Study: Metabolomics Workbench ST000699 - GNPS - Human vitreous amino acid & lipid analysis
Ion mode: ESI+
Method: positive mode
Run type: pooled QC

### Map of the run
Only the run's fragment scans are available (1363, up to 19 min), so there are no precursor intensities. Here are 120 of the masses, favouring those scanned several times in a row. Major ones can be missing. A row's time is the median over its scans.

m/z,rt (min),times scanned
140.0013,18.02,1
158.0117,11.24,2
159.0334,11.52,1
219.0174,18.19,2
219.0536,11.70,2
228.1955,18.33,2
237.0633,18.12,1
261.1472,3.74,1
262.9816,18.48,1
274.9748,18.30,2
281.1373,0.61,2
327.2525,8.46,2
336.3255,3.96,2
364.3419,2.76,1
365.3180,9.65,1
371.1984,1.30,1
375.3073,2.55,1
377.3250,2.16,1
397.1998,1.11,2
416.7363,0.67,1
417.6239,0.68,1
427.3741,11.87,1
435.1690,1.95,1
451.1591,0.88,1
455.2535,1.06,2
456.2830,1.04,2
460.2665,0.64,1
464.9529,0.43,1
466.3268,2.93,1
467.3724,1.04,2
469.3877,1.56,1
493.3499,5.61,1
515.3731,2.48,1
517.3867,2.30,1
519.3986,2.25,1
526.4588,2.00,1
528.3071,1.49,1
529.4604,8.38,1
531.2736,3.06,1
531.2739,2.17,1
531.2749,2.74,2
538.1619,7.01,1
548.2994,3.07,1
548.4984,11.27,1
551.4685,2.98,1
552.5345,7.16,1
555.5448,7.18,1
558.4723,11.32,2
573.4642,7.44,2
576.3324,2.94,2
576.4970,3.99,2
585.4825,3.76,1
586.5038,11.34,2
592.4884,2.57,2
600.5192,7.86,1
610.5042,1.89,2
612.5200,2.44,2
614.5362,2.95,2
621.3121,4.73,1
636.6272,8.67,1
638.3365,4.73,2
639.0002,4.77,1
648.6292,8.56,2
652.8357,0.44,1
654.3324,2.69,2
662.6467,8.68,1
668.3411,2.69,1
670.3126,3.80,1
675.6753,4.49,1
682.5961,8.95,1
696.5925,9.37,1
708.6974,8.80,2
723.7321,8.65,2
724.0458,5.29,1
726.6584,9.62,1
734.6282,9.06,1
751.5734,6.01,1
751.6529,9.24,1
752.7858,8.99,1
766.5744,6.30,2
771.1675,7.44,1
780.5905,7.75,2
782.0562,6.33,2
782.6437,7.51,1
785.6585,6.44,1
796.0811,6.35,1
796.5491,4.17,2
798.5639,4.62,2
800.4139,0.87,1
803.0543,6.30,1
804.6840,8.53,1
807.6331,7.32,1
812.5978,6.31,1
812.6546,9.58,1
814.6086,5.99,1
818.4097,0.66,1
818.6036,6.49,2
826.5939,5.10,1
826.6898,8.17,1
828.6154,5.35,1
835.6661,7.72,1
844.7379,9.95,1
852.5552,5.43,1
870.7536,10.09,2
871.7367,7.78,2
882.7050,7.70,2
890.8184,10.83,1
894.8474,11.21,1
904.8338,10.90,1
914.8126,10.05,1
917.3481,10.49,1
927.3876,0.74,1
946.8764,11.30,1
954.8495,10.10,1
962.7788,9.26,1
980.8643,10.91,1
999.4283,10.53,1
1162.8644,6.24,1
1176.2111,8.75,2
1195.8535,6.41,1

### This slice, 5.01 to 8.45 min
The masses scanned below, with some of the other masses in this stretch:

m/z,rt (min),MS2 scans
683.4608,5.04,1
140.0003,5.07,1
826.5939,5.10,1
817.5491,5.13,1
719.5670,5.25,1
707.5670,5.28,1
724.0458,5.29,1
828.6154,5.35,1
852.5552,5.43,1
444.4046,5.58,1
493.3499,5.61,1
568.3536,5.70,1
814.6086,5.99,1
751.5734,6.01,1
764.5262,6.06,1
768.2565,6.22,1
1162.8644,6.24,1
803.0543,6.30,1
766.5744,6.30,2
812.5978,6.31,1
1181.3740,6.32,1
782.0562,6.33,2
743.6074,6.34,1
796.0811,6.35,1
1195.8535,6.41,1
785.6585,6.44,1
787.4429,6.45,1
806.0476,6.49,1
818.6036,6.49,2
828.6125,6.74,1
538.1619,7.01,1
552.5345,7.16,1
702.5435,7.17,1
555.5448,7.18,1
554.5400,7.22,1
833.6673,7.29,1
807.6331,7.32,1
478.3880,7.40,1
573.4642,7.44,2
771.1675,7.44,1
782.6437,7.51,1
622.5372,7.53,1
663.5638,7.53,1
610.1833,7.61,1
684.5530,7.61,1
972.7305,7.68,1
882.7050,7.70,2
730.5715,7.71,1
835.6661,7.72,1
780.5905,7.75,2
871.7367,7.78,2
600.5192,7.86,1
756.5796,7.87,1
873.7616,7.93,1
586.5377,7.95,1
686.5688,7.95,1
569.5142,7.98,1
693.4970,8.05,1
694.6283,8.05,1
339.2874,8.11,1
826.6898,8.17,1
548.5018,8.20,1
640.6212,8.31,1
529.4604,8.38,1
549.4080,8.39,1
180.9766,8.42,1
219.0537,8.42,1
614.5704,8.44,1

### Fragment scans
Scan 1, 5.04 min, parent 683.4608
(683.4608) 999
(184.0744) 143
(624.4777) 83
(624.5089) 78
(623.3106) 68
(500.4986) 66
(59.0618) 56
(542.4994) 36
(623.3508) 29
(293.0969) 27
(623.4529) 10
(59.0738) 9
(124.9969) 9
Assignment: Tentative composition C33H68N2O10P+.

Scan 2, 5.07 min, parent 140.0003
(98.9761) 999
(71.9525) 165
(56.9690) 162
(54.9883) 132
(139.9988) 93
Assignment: Reads as inorganic or metal-containing ion.

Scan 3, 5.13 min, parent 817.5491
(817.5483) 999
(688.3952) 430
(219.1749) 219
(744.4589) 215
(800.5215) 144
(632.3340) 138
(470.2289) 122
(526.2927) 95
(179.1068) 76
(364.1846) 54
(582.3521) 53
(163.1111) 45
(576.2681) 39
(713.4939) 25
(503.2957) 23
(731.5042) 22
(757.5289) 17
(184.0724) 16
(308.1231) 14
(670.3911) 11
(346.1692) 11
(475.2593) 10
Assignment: Tentative composition C48H73N4O7+. A better scan would help confirm this.
Assigned peaks:
  m/z 163.1111 C11H15O+
  m/z 179.1068 C11H15O2+
  m/z 219.1749 C15H23O+
  m/z 364.1846 C18H26N3O5+
  m/z 470.2289 C25H32N3O6+
  m/z 576.2681 C32H38N3O7+
  m/z 582.3521 C33H48N3O6+
  m/z 632.3340 C36H46N3O7+
  m/z 688.3952 C40H54N3O7+
  m/z 713.4939 C45H65N2O5+
  m/z 744.4589 C44H62N3O7+
  m/z 800.5215 C48H70N3O7+
  m/z 817.5483 precursor

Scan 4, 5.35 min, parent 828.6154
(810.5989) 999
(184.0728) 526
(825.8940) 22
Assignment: Likely the lipid PC 38:3;O (C46H86NO9P, [M+H]+).
Assigned peaks:
  m/z 184.0728 C5H15NO4P+
  m/z 810.5989 C46H85NO8P+

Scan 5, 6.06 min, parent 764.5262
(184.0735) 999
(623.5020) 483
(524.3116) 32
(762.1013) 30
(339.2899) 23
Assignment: Tentative composition C43H75NO8P+. A better scan would help confirm this.
Assigned peaks:
  m/z 184.0735 C5H15NO4P+

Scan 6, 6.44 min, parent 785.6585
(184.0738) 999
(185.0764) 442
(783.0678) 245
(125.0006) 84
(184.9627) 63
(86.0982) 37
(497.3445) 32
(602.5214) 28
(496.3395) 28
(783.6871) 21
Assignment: Likely the lipid SM 40:2;O2 (C45H89N2O6P, [M+H]+).
Assigned peaks:
  m/z 125.0006 C2H6O4P+
  m/z 184.0738 C5H15NO4P+

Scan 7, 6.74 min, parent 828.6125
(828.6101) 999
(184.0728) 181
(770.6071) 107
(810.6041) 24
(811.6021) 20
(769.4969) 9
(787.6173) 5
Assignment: A weak lead: PC 38:3;O, C46H86NO9P, [M+H]+.
Assigned peaks:
  m/z 184.0728 C5H15NO4P+
  m/z 770.6071 C44H85NO7P+
  m/z 810.6041 C46H85NO8P+
  m/z 828.6101 precursor

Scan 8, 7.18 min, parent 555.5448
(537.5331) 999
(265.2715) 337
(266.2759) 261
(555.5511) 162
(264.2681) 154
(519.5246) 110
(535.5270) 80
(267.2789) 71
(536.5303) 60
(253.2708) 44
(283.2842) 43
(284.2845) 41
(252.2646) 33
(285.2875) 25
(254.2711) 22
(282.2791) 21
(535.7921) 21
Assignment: Neutral losses: H2O to 537.5331, 2 H2O to 519.5246.

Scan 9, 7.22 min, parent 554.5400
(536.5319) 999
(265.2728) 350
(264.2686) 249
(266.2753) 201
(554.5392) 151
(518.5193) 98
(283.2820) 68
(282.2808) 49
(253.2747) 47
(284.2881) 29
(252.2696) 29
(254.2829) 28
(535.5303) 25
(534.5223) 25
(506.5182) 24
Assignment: Tentative composition C35H70NO3+. What was isolated is the M+2 isotope of that ion.

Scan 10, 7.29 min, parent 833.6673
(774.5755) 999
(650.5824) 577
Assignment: Tentative composition C46H94N2O8P+.

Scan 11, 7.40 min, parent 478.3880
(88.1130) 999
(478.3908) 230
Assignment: Tentative composition C29H52NO4+. Class: Steroids and steroid derivatives.
Assigned peaks:
  m/z 88.1130 C5H14N+
  m/z 478.3908 precursor

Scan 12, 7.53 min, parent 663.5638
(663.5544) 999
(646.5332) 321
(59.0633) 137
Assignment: Tentative composition C40H75N2O5+. This ion alone may not settle the call.

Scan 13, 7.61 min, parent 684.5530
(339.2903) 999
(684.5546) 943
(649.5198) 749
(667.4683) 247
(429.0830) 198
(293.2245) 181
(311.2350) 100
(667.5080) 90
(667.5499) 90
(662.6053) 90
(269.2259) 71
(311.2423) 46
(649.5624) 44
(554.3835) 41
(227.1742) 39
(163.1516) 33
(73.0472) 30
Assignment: Ion C43H74NO5+, likely [M+NH4]+ of C43H70O5; structure open. Class: Glycerolipids. A better scan would help confirm this.
Assigned peaks:
  m/z 269.2259 C20H29+
  m/z 339.2903 C21H39O3+
  m/z 649.5198 C43H69O4+
  m/z 684.5546 precursor

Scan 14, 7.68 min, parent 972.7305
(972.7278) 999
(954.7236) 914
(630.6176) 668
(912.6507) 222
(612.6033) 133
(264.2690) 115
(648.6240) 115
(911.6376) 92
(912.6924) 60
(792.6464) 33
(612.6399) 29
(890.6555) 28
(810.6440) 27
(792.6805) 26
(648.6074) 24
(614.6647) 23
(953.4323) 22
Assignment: A weak lead: Hex2Cer 42:2;O2, C54H101NO13, [M+H]+.
Assigned peaks:
  m/z 264.2690 C18H34N+
  m/z 630.6176 C42H80NO2+
  m/z 912.6507 C51H92O13+•
  m/z 954.7236 C54H100NO12+
  m/z 972.7278 precursor

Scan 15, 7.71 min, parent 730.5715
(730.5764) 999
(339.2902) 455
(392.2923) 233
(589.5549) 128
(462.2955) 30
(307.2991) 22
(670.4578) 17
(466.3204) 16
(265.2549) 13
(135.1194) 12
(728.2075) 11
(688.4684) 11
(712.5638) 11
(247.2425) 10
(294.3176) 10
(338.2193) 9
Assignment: A weak lead: PE O-36:2, C41H80NO7P, [M+H]+.
Assigned peaks:
  m/z 307.2991 C21H39O+
  m/z 339.2902 C21H39O3+
  m/z 392.2923 C20H43NO4P+
  m/z 462.2955 C23H45NO6P+
  m/z 589.5549 C39H73O3+
  m/z 730.5764 precursor

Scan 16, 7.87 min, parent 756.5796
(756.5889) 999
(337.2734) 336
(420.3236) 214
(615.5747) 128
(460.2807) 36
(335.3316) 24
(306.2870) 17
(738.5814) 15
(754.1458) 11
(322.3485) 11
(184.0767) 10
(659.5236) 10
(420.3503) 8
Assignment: Ranked ion formulas (unconfirmed): C46H78NO7+ 0.19.

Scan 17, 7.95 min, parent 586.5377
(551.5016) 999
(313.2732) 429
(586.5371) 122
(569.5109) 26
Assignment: The fragments point to diacylglycerol: DG 16:0_16:0, C35H68O5, [M+NH4]+.
Assigned peaks:
  m/z 313.2732 C19H37O3+
  m/z 551.5016 C35H67O4+
  m/z 586.5371 precursor

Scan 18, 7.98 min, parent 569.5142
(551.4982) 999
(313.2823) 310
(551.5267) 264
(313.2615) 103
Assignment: Comes out with scan 17, and together they fit one molecule, C35H68O5, as [M+NH4]+ there and [M+H]+ here. The ion is then C35H69O5+.

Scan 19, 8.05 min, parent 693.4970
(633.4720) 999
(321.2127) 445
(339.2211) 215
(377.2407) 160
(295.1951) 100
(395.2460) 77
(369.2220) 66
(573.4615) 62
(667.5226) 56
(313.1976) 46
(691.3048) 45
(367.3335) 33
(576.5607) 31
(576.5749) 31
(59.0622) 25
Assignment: Ranked ion formulas (unconfirmed): C39H70N2O6P+ 0.10.

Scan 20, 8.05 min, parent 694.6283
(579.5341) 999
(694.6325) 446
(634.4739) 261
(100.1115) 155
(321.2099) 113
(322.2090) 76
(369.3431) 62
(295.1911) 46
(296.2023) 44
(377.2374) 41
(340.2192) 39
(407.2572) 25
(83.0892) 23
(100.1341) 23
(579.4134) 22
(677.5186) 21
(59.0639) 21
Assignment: Tentative composition C43H84NO5+.
Assigned peaks:
  m/z 100.1115 C6H14N+
  m/z 295.1911 C17H27O4+
  m/z 579.5341 C37H71O4+
  m/z 694.6325 precursor

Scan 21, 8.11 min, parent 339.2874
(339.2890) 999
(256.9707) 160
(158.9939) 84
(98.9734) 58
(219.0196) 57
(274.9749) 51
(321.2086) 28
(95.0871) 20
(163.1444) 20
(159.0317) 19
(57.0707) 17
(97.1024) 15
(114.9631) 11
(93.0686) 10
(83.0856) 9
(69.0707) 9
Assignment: Composition C21H39O3+; not identified further. Possibly formed in the source.

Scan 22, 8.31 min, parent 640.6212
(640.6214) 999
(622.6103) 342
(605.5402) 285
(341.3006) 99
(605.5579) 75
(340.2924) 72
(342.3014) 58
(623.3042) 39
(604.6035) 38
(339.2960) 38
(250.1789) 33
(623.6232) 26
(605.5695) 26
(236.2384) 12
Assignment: A weak lead: Cer 40:0;O3, C40H81NO4, [M+H]+.

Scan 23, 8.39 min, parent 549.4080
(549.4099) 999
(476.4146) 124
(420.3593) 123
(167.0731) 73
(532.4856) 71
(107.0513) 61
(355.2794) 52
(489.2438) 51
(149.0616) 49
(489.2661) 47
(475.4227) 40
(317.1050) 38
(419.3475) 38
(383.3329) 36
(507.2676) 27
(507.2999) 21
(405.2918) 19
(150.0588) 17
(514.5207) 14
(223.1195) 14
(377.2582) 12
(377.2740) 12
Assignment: Tentative composition C31H58NaO6+. This ion alone may not settle the call.

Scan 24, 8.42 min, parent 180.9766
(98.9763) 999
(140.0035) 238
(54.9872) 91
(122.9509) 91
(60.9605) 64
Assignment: Reads as inorganic or metal-containing ion.

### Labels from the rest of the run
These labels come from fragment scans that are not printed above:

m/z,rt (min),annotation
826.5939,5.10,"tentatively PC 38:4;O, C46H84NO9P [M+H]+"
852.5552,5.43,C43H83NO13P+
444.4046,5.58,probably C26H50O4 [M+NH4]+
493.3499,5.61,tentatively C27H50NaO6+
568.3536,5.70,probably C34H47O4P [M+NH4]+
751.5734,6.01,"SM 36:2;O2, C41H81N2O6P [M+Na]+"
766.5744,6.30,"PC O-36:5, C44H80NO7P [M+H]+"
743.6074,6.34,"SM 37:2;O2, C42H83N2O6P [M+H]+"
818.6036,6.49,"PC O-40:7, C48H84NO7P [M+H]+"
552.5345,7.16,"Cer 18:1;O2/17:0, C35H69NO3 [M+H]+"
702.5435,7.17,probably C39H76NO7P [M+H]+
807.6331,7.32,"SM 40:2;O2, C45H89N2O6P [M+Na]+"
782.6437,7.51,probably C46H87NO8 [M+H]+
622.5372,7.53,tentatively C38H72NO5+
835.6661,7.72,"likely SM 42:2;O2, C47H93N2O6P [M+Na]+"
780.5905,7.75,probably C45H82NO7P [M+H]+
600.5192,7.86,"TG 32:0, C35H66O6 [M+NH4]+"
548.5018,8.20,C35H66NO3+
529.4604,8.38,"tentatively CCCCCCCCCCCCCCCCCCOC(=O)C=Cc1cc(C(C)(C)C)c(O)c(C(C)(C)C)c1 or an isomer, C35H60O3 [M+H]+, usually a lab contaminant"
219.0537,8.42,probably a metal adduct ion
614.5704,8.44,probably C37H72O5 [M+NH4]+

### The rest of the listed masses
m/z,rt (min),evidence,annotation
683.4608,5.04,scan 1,tentatively C33H68N2O10P+
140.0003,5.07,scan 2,probably an inorganic or metal-containing ion
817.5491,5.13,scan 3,tentatively C48H73N4O7+
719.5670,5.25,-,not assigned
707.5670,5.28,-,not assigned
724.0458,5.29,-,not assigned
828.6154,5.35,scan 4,"likely PC 38:3;O, C46H86NO9P [M+H]+"
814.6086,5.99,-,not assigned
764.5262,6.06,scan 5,tentatively C43H75NO8P+
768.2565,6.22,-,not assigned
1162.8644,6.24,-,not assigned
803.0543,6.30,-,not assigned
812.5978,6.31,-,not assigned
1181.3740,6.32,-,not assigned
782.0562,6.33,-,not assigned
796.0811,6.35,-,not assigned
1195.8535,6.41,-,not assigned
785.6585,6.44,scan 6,"likely SM 40:2;O2, C45H89N2O6P [M+H]+"
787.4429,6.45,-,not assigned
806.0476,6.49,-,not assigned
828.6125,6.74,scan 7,"tentatively PC 38:3;O, C46H86NO9P [M+H]+"
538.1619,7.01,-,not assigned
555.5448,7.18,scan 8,not assigned
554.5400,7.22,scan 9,perhaps an isotope peak of C35H70NO3+
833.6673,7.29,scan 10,tentatively C46H94N2O8P+
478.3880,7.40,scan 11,tentatively C29H52NO4+
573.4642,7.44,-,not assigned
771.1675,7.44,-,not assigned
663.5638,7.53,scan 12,tentatively C40H75N2O5+
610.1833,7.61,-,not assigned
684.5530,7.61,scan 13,probably C43H70O5 [M+NH4]+
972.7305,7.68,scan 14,"tentatively Hex2Cer 42:2;O2, C54H101NO13 [M+H]+"
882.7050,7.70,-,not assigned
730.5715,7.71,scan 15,"tentatively PE O-36:2, C41H80NO7P [M+H]+"
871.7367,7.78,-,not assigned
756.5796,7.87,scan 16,not assigned
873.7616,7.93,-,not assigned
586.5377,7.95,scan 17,"DG 16:0_16:0, C35H68O5 [M+NH4]+"
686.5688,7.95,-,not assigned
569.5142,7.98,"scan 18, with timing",probably [M+H]+ of the molecule that gives 586.5377 (DG 16:0_16:0)
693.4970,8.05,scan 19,not assigned
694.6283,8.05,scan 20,tentatively C43H84NO5+
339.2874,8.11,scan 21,probably C21H39O3+
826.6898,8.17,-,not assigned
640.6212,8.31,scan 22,"tentatively Cer 40:0;O3, C40H81NO4 [M+H]+"
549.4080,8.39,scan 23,tentatively C31H58NaO6+
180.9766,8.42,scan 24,probably an inorganic or metal-containing ion

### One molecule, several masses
- At 7.95 min, 2 masses probably come from one molecule, DG 16:0_16:0 (C35H68O5): 586.5377 [M+NH4]+ and 569.5142 [M+H]+.